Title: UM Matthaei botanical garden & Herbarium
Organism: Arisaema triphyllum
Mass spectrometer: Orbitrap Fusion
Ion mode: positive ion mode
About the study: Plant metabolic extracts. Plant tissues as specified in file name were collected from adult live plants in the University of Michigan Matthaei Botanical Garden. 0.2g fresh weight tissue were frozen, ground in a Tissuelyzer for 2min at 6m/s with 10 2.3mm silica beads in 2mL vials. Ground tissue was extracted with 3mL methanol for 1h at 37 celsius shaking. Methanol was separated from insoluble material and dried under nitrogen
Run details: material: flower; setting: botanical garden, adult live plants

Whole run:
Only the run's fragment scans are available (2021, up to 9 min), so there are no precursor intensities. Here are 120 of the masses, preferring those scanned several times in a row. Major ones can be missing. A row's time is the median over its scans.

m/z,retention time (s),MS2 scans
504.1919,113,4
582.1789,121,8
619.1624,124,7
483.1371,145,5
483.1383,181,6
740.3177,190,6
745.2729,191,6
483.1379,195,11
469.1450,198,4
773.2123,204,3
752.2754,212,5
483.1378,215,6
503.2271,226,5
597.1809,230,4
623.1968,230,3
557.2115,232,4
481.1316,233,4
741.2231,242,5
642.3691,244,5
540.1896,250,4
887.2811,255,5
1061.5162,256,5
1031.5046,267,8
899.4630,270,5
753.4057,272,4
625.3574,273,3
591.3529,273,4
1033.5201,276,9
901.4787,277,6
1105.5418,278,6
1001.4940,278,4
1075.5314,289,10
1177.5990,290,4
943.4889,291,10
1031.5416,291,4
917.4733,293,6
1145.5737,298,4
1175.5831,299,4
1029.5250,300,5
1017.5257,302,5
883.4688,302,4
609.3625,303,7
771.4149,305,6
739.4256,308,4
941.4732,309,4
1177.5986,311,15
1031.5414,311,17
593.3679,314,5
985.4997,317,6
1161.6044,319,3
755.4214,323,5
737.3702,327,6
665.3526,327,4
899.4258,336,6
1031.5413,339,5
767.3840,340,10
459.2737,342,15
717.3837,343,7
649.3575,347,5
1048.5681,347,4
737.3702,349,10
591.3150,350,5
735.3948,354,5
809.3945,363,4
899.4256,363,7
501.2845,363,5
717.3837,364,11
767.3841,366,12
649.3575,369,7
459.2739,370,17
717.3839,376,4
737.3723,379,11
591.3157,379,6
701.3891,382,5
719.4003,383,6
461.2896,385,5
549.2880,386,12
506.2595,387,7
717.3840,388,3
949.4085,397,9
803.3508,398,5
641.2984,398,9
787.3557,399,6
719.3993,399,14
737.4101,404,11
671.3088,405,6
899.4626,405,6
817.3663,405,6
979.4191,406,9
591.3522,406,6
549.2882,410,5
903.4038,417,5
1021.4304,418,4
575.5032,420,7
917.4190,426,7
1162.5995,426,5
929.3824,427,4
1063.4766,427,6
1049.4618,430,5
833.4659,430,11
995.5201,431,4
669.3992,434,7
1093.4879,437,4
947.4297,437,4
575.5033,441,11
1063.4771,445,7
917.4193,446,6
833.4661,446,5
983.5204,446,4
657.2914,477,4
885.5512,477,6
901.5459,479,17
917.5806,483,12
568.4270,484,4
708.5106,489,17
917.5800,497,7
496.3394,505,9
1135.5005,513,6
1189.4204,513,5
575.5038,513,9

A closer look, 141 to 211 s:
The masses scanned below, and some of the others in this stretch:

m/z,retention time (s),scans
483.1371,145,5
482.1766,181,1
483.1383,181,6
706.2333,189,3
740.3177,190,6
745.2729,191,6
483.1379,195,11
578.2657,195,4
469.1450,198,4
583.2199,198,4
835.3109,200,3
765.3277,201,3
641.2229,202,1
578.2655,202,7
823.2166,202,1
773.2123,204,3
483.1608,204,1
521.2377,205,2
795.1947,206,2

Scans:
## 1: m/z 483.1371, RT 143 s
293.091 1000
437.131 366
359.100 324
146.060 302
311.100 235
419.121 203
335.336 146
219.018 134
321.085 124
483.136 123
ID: Mass differences fit CH2O2 to 437.131, CH2O2 + H2O to 419.121, C6H10O5 to 321.085. No formula scored well. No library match.

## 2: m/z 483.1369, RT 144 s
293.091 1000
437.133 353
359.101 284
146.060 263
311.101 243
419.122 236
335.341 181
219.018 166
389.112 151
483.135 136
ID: Mass differences fit CH2O2 to 437.133, CH2O2 + H2O to 419.122. No formula scored well. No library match.

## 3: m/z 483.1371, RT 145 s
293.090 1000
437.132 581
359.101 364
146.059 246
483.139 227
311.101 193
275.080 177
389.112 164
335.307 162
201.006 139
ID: Mass differences fit CH2O2 to 437.132. No formula scored well. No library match.

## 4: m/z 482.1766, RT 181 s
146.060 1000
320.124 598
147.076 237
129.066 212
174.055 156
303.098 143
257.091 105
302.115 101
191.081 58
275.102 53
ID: Mass differences fit C6H10O5 to 320.124, C6H12O6 to 302.115. By mass alone: 147.076 C5H11N2O3+, 129.066 C5H9N2O2+. Tentative formulas, best first: C21H28N3O10+ 0.42. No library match.

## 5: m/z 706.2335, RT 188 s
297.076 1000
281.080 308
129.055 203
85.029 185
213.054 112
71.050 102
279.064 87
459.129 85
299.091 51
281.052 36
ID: Ion formula probably C33H40NO16+. Confidence 0.65.
Peak formulas, by exact mass: 71.050 = C4H7O+ | 85.029 = C4H5O2+ | 213.054 = C13H9O3+ | 279.064 = C17H11O4+ | 281.080 = C17H13O4+ | 297.076 = C17H13O5+ | 299.091 = C17H15O5+ | 459.129 = C23H23O10+

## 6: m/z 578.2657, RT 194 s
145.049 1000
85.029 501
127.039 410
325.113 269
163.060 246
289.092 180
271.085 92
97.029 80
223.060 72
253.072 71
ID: Tentatively CCCCOC1OC(COC2OC(COC3OC(CO)C(O)C(O)C3O)C(O)C(O)C2O)C(O)C(O)C1O or a related isomer (C22H40O16, [M+NH4]+). Confidence 0.51.
Peak formulas, by exact mass: 85.029 = C4H5O2+ | 97.029 = C5H5O2+ | 163.060 = C6H11O5+ | 223.060 = C11H11O5+ | 289.092 = C12H17O8+ | 325.113 = C12H21O10+

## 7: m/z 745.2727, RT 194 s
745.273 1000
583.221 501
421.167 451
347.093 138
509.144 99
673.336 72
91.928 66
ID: Likely formula C28H50O21 ([M+Na]+, ion C28H50NaO21+).

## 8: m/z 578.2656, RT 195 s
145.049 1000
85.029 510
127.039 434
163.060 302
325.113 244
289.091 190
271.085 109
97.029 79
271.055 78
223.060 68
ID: Tentatively CCCCOC1OC(COC2OC(COC3OC(CO)C(O)C(O)C3O)C(O)C(O)C2O)C(O)C(O)C1O or a related isomer (C22H40O16, [M+NH4]+). Confidence 0.51.
Peak formulas, by exact mass: 85.029 = C4H5O2+ | 97.029 = C5H5O2+ | 163.060 = C6H11O5+ | 223.060 = C11H11O5+ | 271.085 = C15H13NO4+• | 289.091 = C12H17O8+ | 325.113 = C12H21O10+

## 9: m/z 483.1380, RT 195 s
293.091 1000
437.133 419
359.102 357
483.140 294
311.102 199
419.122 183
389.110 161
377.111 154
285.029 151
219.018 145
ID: Mass differences fit CH2O2 to 437.133, CH2O2 + H2O to 419.122. No formula scored well. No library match.

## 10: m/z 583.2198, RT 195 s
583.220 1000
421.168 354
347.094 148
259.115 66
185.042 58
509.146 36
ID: Likely formula C22H40O16 ([M+Na]+, ion C22H40NaO16+). Confidence 0.99.
Chance of each structure for C22H40O16 [M+Na]+: CCCCOC1OC(CO)C(O)C(O)C1OC1OC(CO)C(O)C(O)C1OC1OC(CO)C(O)C(O)C1O (in silico), p=0.07 | CCCCOC1OC(CO)C(OC2OC(CO)C(OC3OC(CO)C(O)C(O)C3O)C(O)C2O)C(O)C1O, p=0.04 | other, p=0.89
Peak formulas, by exact mass: 185.042 = C6H10NaO5+ | 259.115 = C10H20NaO6+ | 347.094 = C12H20NaO10+ | 421.168 = C16H30NaO11+ (C6H10O5 lost) | 583.220 = C22H40NaO16+ precursor

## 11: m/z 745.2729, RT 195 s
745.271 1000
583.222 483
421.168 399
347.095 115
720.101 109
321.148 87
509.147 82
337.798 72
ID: Likely formula C28H50O21 ([M+Na]+, ion C28H50NaO21+). Confidence 0.97.
Peak formulas, by exact mass: 321.148 = C21H21O3+ | 347.095 = C12H20NaO10+ | 421.168 = C16H30NaO11+ | 509.147 = C18H30NaO15+ | 745.271 = C28H50NaO21+ precursor

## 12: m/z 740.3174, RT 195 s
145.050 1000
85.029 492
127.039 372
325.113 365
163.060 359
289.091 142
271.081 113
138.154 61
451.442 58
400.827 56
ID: Comes out with scan 7, and the two masses fit one molecule, C28H50O21, as [M+Na]+ there and [M+NH4]+ here. So this ion is probably C28H54NO21+.
Chance of each structure for C28H50O21 [M+NH4]+: CCCCOC1OC(CO)C(OC2OC(CO)C(OC3OC(CO)C(OC4OC(CO)C(O)C(O)C4O)C(O)C3O)C(O)C2O)C(O)C1O, p=0.05 | CCOC1C(CO)OC(OC2C(COC3OC(CO)C(OC4OC(CO)C(OCC)C(O)C4O)C(O)C3O)OC(O)C(O)C2O)C(O)C1O, p=0.04 | CCCCOC1OC(COC2OC(CO)C(O)C(O)C2O)C(OC2OC(CO)C(O)C(O)C2O)C(OC2OC(CO)C(O)C(O)C2O)C1O, p=0.03 | other, p=0.88
Peak formulas, by exact mass: 85.029 = C4H5O2+ | 163.060 = C6H11O5+ | 271.081 = C12H15O7+ | 289.091 = C12H17O8+ | 325.113 = C12H21O10+

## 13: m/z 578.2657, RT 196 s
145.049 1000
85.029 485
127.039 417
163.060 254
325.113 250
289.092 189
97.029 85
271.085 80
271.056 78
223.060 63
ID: Tentatively CCCCOC1OC(COC2OC(COC3OC(CO)C(O)C(O)C3O)C(O)C(O)C2O)C(O)C(O)C1O or a related isomer (C22H40O16, [M+NH4]+). Confidence 0.51.
Peak formulas, by exact mass: 85.029 = C4H5O2+ | 97.029 = C5H5O2+ | 163.060 = C6H11O5+ | 223.060 = C11H11O5+ | 289.092 = C12H17O8+ | 325.113 = C12H21O10+

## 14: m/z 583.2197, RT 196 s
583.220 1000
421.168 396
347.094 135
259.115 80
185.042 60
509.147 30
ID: Likely formula C22H40O16 ([M+Na]+, ion C22H40NaO16+). Confidence 0.99.
Chance of each structure for C22H40O16 [M+Na]+: CCCCOC1OC(CO)C(O)C(O)C1OC1OC(CO)C(O)C(O)C1OC1OC(CO)C(O)C(O)C1O (in silico), p=0.07 | CCCCOC1OC(CO)C(OC2OC(CO)C(OC3OC(CO)C(O)C(O)C3O)C(O)C2O)C(O)C1O, p=0.04 | other, p=0.89
Peak formulas, by exact mass: 185.042 = C6H10NaO5+ | 259.115 = C10H20NaO6+ | 347.094 = C12H20NaO10+ | 421.168 = C16H30NaO11+ (C6H10O5 lost) | 509.147 = C18H30NaO15+ (C4H10O lost) | 583.220 = C22H40NaO16+ precursor

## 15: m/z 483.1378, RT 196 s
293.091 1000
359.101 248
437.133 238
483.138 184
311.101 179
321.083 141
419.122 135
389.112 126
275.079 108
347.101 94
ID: Mass differences fit CH2O2 to 437.133, CH2O2 + H2O to 419.122. No formula scored well. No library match.

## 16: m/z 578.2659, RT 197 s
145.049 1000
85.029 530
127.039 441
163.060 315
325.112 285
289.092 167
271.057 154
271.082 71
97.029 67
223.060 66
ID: Tentatively CCCCOC1OC(COC2OC(COC3OC(CO)C(O)C(O)C3O)C(O)C(O)C2O)C(O)C(O)C1O or a related isomer (C22H40O16, [M+NH4]+). Confidence 0.51.
Peak formulas, by exact mass: 85.029 = C4H5O2+ | 97.029 = C5H5O2+ | 163.060 = C6H11O5+ | 223.060 = C11H11O5+ | 271.082 = C12H15O7+ | 289.092 = C12H17O8+ | 325.112 = C12H21O10+

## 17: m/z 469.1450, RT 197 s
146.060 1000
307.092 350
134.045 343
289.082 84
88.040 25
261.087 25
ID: Mass differences fit C6H10O5 to 307.092. Tentative formulas, best first: C20H25N2O11+ 0.87. If C20H25N2O11+: assigned product ions: 307.092 C14H15N2O6+, 289.082 C14H13N2O5+, 146.060 C9H8NO+, 134.045 C4H8NO4+. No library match.

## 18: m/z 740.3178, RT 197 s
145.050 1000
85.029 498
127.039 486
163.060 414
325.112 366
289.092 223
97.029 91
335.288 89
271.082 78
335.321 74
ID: Appears at about the same time as scan 7, and the two masses fit one molecule, C28H50O21, as [M+Na]+ there and [M+NH4]+ here. The ion is then C28H54NO21+.
Chance of each structure for C28H50O21 [M+NH4]+: CCCCOC1OC(CO)C(OC2OC(CO)C(OC3OC(CO)C(OC4OC(CO)C(O)C(O)C4O)C(O)C3O)C(O)C2O)C(O)C1O, p=0.05 | CCOC1C(CO)OC(OC2C(COC3OC(CO)C(OC4OC(CO)C(OCC)C(O)C4O)C(O)C3O)OC(O)C(O)C2O)C(O)C1O, p=0.04 | CCCCOC1OC(COC2OC(CO)C(O)C(O)C2O)C(OC2OC(CO)C(O)C(O)C2O)C(OC2OC(CO)C(O)C(O)C2O)C1O, p=0.03 | other, p=0.88
Peak formulas, by exact mass: 85.029 = C4H5O2+ | 97.029 = C5H5O2+ | 163.060 = C6H11O5+ | 271.082 = C12H15O7+ | 289.092 = C12H17O8+ | 325.112 = C12H21O10+

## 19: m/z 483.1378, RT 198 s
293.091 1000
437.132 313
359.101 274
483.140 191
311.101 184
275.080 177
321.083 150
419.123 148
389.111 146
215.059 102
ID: Mass differences fit CH2O2 to 437.132, CH2O2 + H2O to 419.123. No formula scored well. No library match.

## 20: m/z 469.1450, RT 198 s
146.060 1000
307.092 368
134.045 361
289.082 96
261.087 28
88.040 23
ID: Mass differences fit C6H10O5 to 307.092. Tentative formulas, best first: C20H25N2O11+ 0.90. If C20H25N2O11+: assigned ions: 307.092 C14H15N2O6+, 289.082 C14H13N2O5+, 146.060 C9H8NO+, 134.045 C4H8NO4+. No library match.

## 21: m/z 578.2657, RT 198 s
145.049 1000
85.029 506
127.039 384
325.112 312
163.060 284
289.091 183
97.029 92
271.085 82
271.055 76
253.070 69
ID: Tentatively CCCCOC1OC(COC2OC(COC3OC(CO)C(O)C(O)C3O)C(O)C(O)C2O)C(O)C(O)C1O or a related isomer (C22H40O16, [M+NH4]+). Confidence 0.51.
Peak formulas, by exact mass: 85.029 = C4H5O2+ | 97.029 = C5H5O2+ | 163.060 = C6H11O5+ | 253.070 = C12H13O6+ | 289.091 = C12H17O8+ | 325.112 = C12H21O10+

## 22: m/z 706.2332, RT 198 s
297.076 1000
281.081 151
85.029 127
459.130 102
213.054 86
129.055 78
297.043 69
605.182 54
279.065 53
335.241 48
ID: Ion formula probably C33H40NO16+. Confidence 0.65.
Peak formulas, by exact mass: 85.029 = C4H5O2+ | 213.054 = C13H9O3+ | 279.065 = C17H11O4+ | 281.081 = C17H13O4+ | 297.076 = C17H13O5+ | 459.130 = C23H23O10+

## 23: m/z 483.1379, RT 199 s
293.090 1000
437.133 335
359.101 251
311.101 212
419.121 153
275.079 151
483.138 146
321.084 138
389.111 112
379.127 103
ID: Mass differences fit CH2O2 to 437.133. No formula scored well. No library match.

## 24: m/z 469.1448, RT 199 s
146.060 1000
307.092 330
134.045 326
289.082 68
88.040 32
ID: The ion is best explained as C20H25N2O11+.
Peak formulas, by exact mass: 134.045 = C4H8NO4+ | 146.060 = C9H8NO+ | 289.082 = C14H13N2O5+ (C6H12O6 lost) | 307.092 = C14H15N2O6+ (C6H10O5 lost)

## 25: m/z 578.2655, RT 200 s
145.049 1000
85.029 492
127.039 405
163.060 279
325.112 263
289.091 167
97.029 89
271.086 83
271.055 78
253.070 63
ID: Tentatively CCCCOC1OC(COC2OC(COC3OC(CO)C(O)C(O)C3O)C(O)C(O)C2O)C(O)C(O)C1O or a related isomer (C22H40O16, [M+NH4]+). Confidence 0.51.
Peak formulas, by exact mass: 85.029 = C4H5O2+ | 97.029 = C5H5O2+ | 163.060 = C6H11O5+ | 253.070 = C12H13O6+ | 289.091 = C12H17O8+ | 325.112 = C12H21O10+

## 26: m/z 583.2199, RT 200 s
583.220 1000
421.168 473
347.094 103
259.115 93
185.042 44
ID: Likely formula C22H40O16 ([M+Na]+, ion C22H40NaO16+). Confidence 0.99. Class: Organooxygen compounds.
Chance of each structure for C22H40O16 [M+Na]+: CCCCOC1OC(CO)C(O)C(O)C1OC1OC(CO)C(O)C(O)C1OC1OC(CO)C(O)C(O)C1O (in silico), p=0.07 | CCCCOC1OC(CO)C(OC2OC(CO)C(OC3OC(CO)C(O)C(O)C3O)C(O)C2O)C(O)C1O, p=0.04 | other, p=0.89
Peak formulas, by exact mass: 185.042 = C6H10NaO5+ | 259.115 = C10H20NaO6+ | 347.094 = C12H20NaO10+ | 421.168 = C16H30NaO11+ (C6H10O5 lost) | 583.220 = C22H40NaO16+ precursor

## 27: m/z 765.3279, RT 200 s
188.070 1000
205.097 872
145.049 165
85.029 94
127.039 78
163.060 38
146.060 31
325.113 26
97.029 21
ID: By mass alone: 85.029 C4H5O2+. No formula scored well. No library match.

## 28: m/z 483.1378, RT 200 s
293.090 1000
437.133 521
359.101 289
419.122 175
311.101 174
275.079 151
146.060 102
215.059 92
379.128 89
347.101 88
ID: Mass differences fit CH2O2 to 437.133, CH2O2 + H2O to 419.122. No formula scored well. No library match.

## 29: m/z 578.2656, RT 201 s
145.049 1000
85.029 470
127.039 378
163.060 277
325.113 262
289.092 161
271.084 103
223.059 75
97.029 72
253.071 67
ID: Tentatively CCCCOC1OC(COC2OC(COC3OC(CO)C(O)C(O)C3O)C(O)C(O)C2O)C(O)C(O)C1O or a related isomer (C22H40O16, [M+NH4]+). Confidence 0.51.
Peak formulas, by exact mass: 85.029 = C4H5O2+ | 97.029 = C5H5O2+ | 163.060 = C6H11O5+ | 223.059 = C11H11O5+ | 253.071 = C12H13O6+ | 271.084 = C15H13NO4+• | 289.092 = C12H17O8+ | 325.113 = C12H21O10+

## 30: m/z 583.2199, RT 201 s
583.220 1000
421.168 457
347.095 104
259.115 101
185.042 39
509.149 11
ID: Likely formula C22H40O16 ([M+Na]+, ion C22H40NaO16+). Confidence 0.99.
Chance of each structure for C22H40O16 [M+Na]+: CCCCOC1OC(CO)C(O)C(O)C1OC1OC(CO)C(O)C(O)C1OC1OC(CO)C(O)C(O)C1O (in silico), p=0.07 | CCCCOC1OC(CO)C(OC2OC(CO)C(OC3OC(CO)C(O)C(O)C3O)C(O)C2O)C(O)C1O, p=0.04 | other, p=0.89
Peak formulas, by exact mass: 185.042 = C6H10NaO5+ | 259.115 = C10H20NaO6+ | 347.095 = C12H20NaO10+ | 421.168 = C16H30NaO11+ (C6H10O5 lost) | 583.220 = C22H40NaO16+ precursor

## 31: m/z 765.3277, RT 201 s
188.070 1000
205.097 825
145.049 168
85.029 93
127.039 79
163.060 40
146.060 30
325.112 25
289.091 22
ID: By mass alone: 85.029 C4H5O2+. No formula scored well. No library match.

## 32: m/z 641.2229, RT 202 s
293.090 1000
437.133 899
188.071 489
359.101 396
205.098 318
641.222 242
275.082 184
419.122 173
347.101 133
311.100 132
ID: Ion formula probably C28H40NaO15+. The selected precursor is its M+2 isotope peak.

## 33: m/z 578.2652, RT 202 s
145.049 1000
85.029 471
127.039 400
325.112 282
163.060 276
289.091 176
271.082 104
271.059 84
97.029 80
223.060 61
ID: Tentatively CCCCOC1OC(COC2OC(COC3OC(CO)C(O)C(O)C3O)C(O)C(O)C2O)C(O)C(O)C1O or a related isomer (C22H40O16, [M+NH4]+). Confidence 0.51.
Peak formulas, by exact mass: 85.029 = C4H5O2+ | 97.029 = C5H5O2+ | 163.060 = C6H11O5+ | 223.060 = C11H11O5+ | 271.082 = C12H15O7+ | 289.091 = C12H17O8+ | 325.112 = C12H21O10+

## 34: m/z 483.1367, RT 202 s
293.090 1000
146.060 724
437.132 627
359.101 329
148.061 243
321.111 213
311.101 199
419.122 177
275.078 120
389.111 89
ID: Mass differences fit CH2O2 to 437.132, CH2O2 + H2O to 419.122. By mass alone: 148.061 C5H10NO4+. No formula scored well. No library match.

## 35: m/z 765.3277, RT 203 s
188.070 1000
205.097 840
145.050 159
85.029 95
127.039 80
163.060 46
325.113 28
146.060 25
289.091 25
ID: By mass alone: 85.029 C4H5O2+. No formula scored well. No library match.

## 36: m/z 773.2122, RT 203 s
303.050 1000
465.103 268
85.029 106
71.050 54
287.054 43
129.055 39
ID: Likely formula C33H40O21 ([M+H]+, ion C33H41O21+). Confidence 1.00.
Chance of each structure for C33H40O21 [M+H]+: CC1OC(OC2C(Oc3c(-c4ccc(O)c(O)c4)oc4cc(OC5OC(CO)C(O)C(O)C5O)cc(O)c4c3=O)OC(CO)C(O)C2O)C(O)C(O)C1O, p=0.08 | CC1OC(OCC2OC(Oc3c(-c4ccc(O)cc4)oc4cc(O)c(OC5OC(CO)C(O)C(O)C5O)c(O)c4c3=O)C(O)C(O)C2O)C(O)C(O)C1O, p=0.04 | CC1OC(OCC2OC(Oc3cc(O)c4c(=O)c(OC5OC(CO)C(O)C(O)C5O)c(-c5ccc(O)c(O)c5)oc4c3)C(O)C(O)C2O)C(O)C(O)C1O, p=0.03 | other, p=0.85
Peak formulas, by exact mass: 71.050 = C4H7O+ | 85.029 = C4H5O2+ | 287.054 = C15H11O6+ | 303.050 = C15H11O7+ | 465.103 = C21H21O12+

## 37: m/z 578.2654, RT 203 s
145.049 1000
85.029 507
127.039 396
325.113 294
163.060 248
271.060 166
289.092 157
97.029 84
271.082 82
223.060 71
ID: Tentatively CCCCOC1OC(COC2OC(COC3OC(CO)C(O)C(O)C3O)C(O)C(O)C2O)C(O)C(O)C1O or a related isomer (C22H40O16, [M+NH4]+). Confidence 0.51.
Peak formulas, by exact mass: 85.029 = C4H5O2+ | 97.029 = C5H5O2+ | 163.060 = C6H11O5+ | 223.060 = C11H11O5+ | 271.060 = C15H11O5+ | 271.082 = C12H15O7+ | 289.092 = C12H17O8+ | 325.113 = C12H21O10+

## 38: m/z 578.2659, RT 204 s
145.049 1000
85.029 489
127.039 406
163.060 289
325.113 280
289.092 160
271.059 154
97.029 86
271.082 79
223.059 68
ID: Tentatively CCCCOC1OC(COC2OC(COC3OC(CO)C(O)C(O)C3O)C(O)C(O)C2O)C(O)C(O)C1O or a related isomer (C22H40O16, [M+NH4]+). Confidence 0.51.
Peak formulas, by exact mass: 85.029 = C4H5O2+ | 97.029 = C5H5O2+ | 163.060 = C6H11O5+ | 223.059 = C11H11O5+ | 271.059 = C15H11O5+ | 271.082 = C12H15O7+ | 289.092 = C12H17O8+ | 325.113 = C12H21O10+

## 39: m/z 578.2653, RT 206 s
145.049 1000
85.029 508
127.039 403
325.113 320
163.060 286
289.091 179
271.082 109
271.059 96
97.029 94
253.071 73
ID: Tentatively CCCCOC1OC(COC2OC(COC3OC(CO)C(O)C(O)C3O)C(O)C(O)C2O)C(O)C(O)C1O or a related isomer (C22H40O16, [M+NH4]+). Confidence 0.51.
Peak formulas, by exact mass: 85.029 = C4H5O2+ | 97.029 = C5H5O2+ | 163.060 = C6H11O5+ | 253.071 = C12H13O6+ | 271.059 = C15H11O5+ | 271.082 = C12H15O7+ | 289.091 = C12H17O8+ | 325.113 = C12H21O10+

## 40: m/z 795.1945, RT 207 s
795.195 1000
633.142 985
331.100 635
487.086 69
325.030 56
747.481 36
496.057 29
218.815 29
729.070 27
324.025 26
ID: Comes out with scan 36, and together they fit one molecule, C33H40O21, as [M+H]+ there and [M+Na]+ here. The ion is then C33H40NaO21+.
Chance of each structure for C33H40O21 [M+Na]+: quercetin 3-rutinoside-7-galactoside, CC1OC(OCC2OC(Oc3c(-c4ccc(O)c(O)c4)oc4cc(OC5OC(CO)C(O)C(O)C5O)cc(O)c4c3=O)C(O)C(O)C2O)C(O)C(O)C1O, p=0.15 | CC1OC(Oc2cc(O)c3c(=O)c(OC4OC(CO)C(O)C(O)C4O)c(-c4ccc(O)c(O)c4)oc3c2)C(O)C(O)C1OC1OC(CO)C(O)C(O)C1O, p=0.06 | other, p=0.79
Peak formulas, by exact mass: 331.100 = C12H20NaO9+ | 487.086 = C23H19O12+ | 633.142 = C27H30NaO16+ (C6H10O5 lost) | 795.195 = C33H40NaO21+ precursor

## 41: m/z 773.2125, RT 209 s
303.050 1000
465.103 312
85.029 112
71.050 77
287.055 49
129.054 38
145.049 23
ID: Likely formula C33H40O21 ([M+H]+, ion C33H41O21+). Confidence 1.00. Class: Flavonoids.
Chance of each structure for C33H40O21 [M+H]+: CC1OC(OC2C(Oc3c(-c4ccc(O)c(O)c4)oc4cc(OC5OC(CO)C(O)C(O)C5O)cc(O)c4c3=O)OC(CO)C(O)C2O)C(O)C(O)C1O, p=0.08 | CC1OC(OCC2OC(Oc3c(-c4ccc(O)cc4)oc4cc(O)c(OC5OC(CO)C(O)C(O)C5O)c(O)c4c3=O)C(O)C(O)C2O)C(O)C(O)C1O, p=0.04 | CC1OC(OCC2OC(Oc3cc(O)c4c(=O)c(OC5OC(CO)C(O)C(O)C5O)c(-c5ccc(O)c(O)c5)oc4c3)C(O)C(O)C2O)C(O)C(O)C1O, p=0.03 | other, p=0.85
Peak formulas, by exact mass: 71.050 = C4H7O+ | 85.029 = C4H5O2+ | 287.055 = C15H11O6+ | 303.050 = C15H11O7+ | 465.103 = C21H21O12+

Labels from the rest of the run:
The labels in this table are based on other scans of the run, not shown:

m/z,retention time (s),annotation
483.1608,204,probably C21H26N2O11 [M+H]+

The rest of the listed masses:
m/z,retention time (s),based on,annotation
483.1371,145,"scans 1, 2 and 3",no label
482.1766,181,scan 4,no label
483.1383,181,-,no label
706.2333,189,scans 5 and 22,tentatively C33H40NO16+
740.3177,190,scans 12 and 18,probably C28H50O21 [M+NH4]+
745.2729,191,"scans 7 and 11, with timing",probably [M+Na]+ of the molecule that gives 740.3177 (C28H50O21)
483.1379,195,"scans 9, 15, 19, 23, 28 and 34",no label
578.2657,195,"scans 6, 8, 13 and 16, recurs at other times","tentatively CCCCOC1OC(COC2OC(COC3OC(CO)C(O)C(O)C3O)C(O)C(O)C2O)C(O)C(O)C1O or an isomer, C22H40O16 [M+NH4]+ (perhaps background, or a peak's tail)"
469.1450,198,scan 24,C20H25N2O11+
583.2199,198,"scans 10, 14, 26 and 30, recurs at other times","probably C22H40O16 [M+Na]+ (perhaps background, or a peak's tail)"
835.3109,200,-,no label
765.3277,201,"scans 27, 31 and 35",no label
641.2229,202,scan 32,perhaps an isotope peak of C28H40NaO15+
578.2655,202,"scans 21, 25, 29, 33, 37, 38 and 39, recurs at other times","tentatively CCCCOC1OC(COC2OC(COC3OC(CO)C(O)C(O)C3O)C(O)C(O)C2O)C(O)C(O)C1O or an isomer, C22H40O16 [M+NH4]+ (perhaps background, or a peak's tail)"
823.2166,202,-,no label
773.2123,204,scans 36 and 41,probably C33H40O21 [M+H]+
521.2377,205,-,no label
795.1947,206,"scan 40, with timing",probably [M+Na]+ of the molecule that gives 773.2123 (C33H40O21)

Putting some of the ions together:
- At 190 s, 2 masses probably come from one molecule, C28H50O21: 740.3177 [M+NH4]+ and 745.2729 [M+Na]+.
- At 204 s, 2 masses probably come from one molecule, C33H40O21: 773.2123 [M+H]+ and 795.1947 [M+Na]+.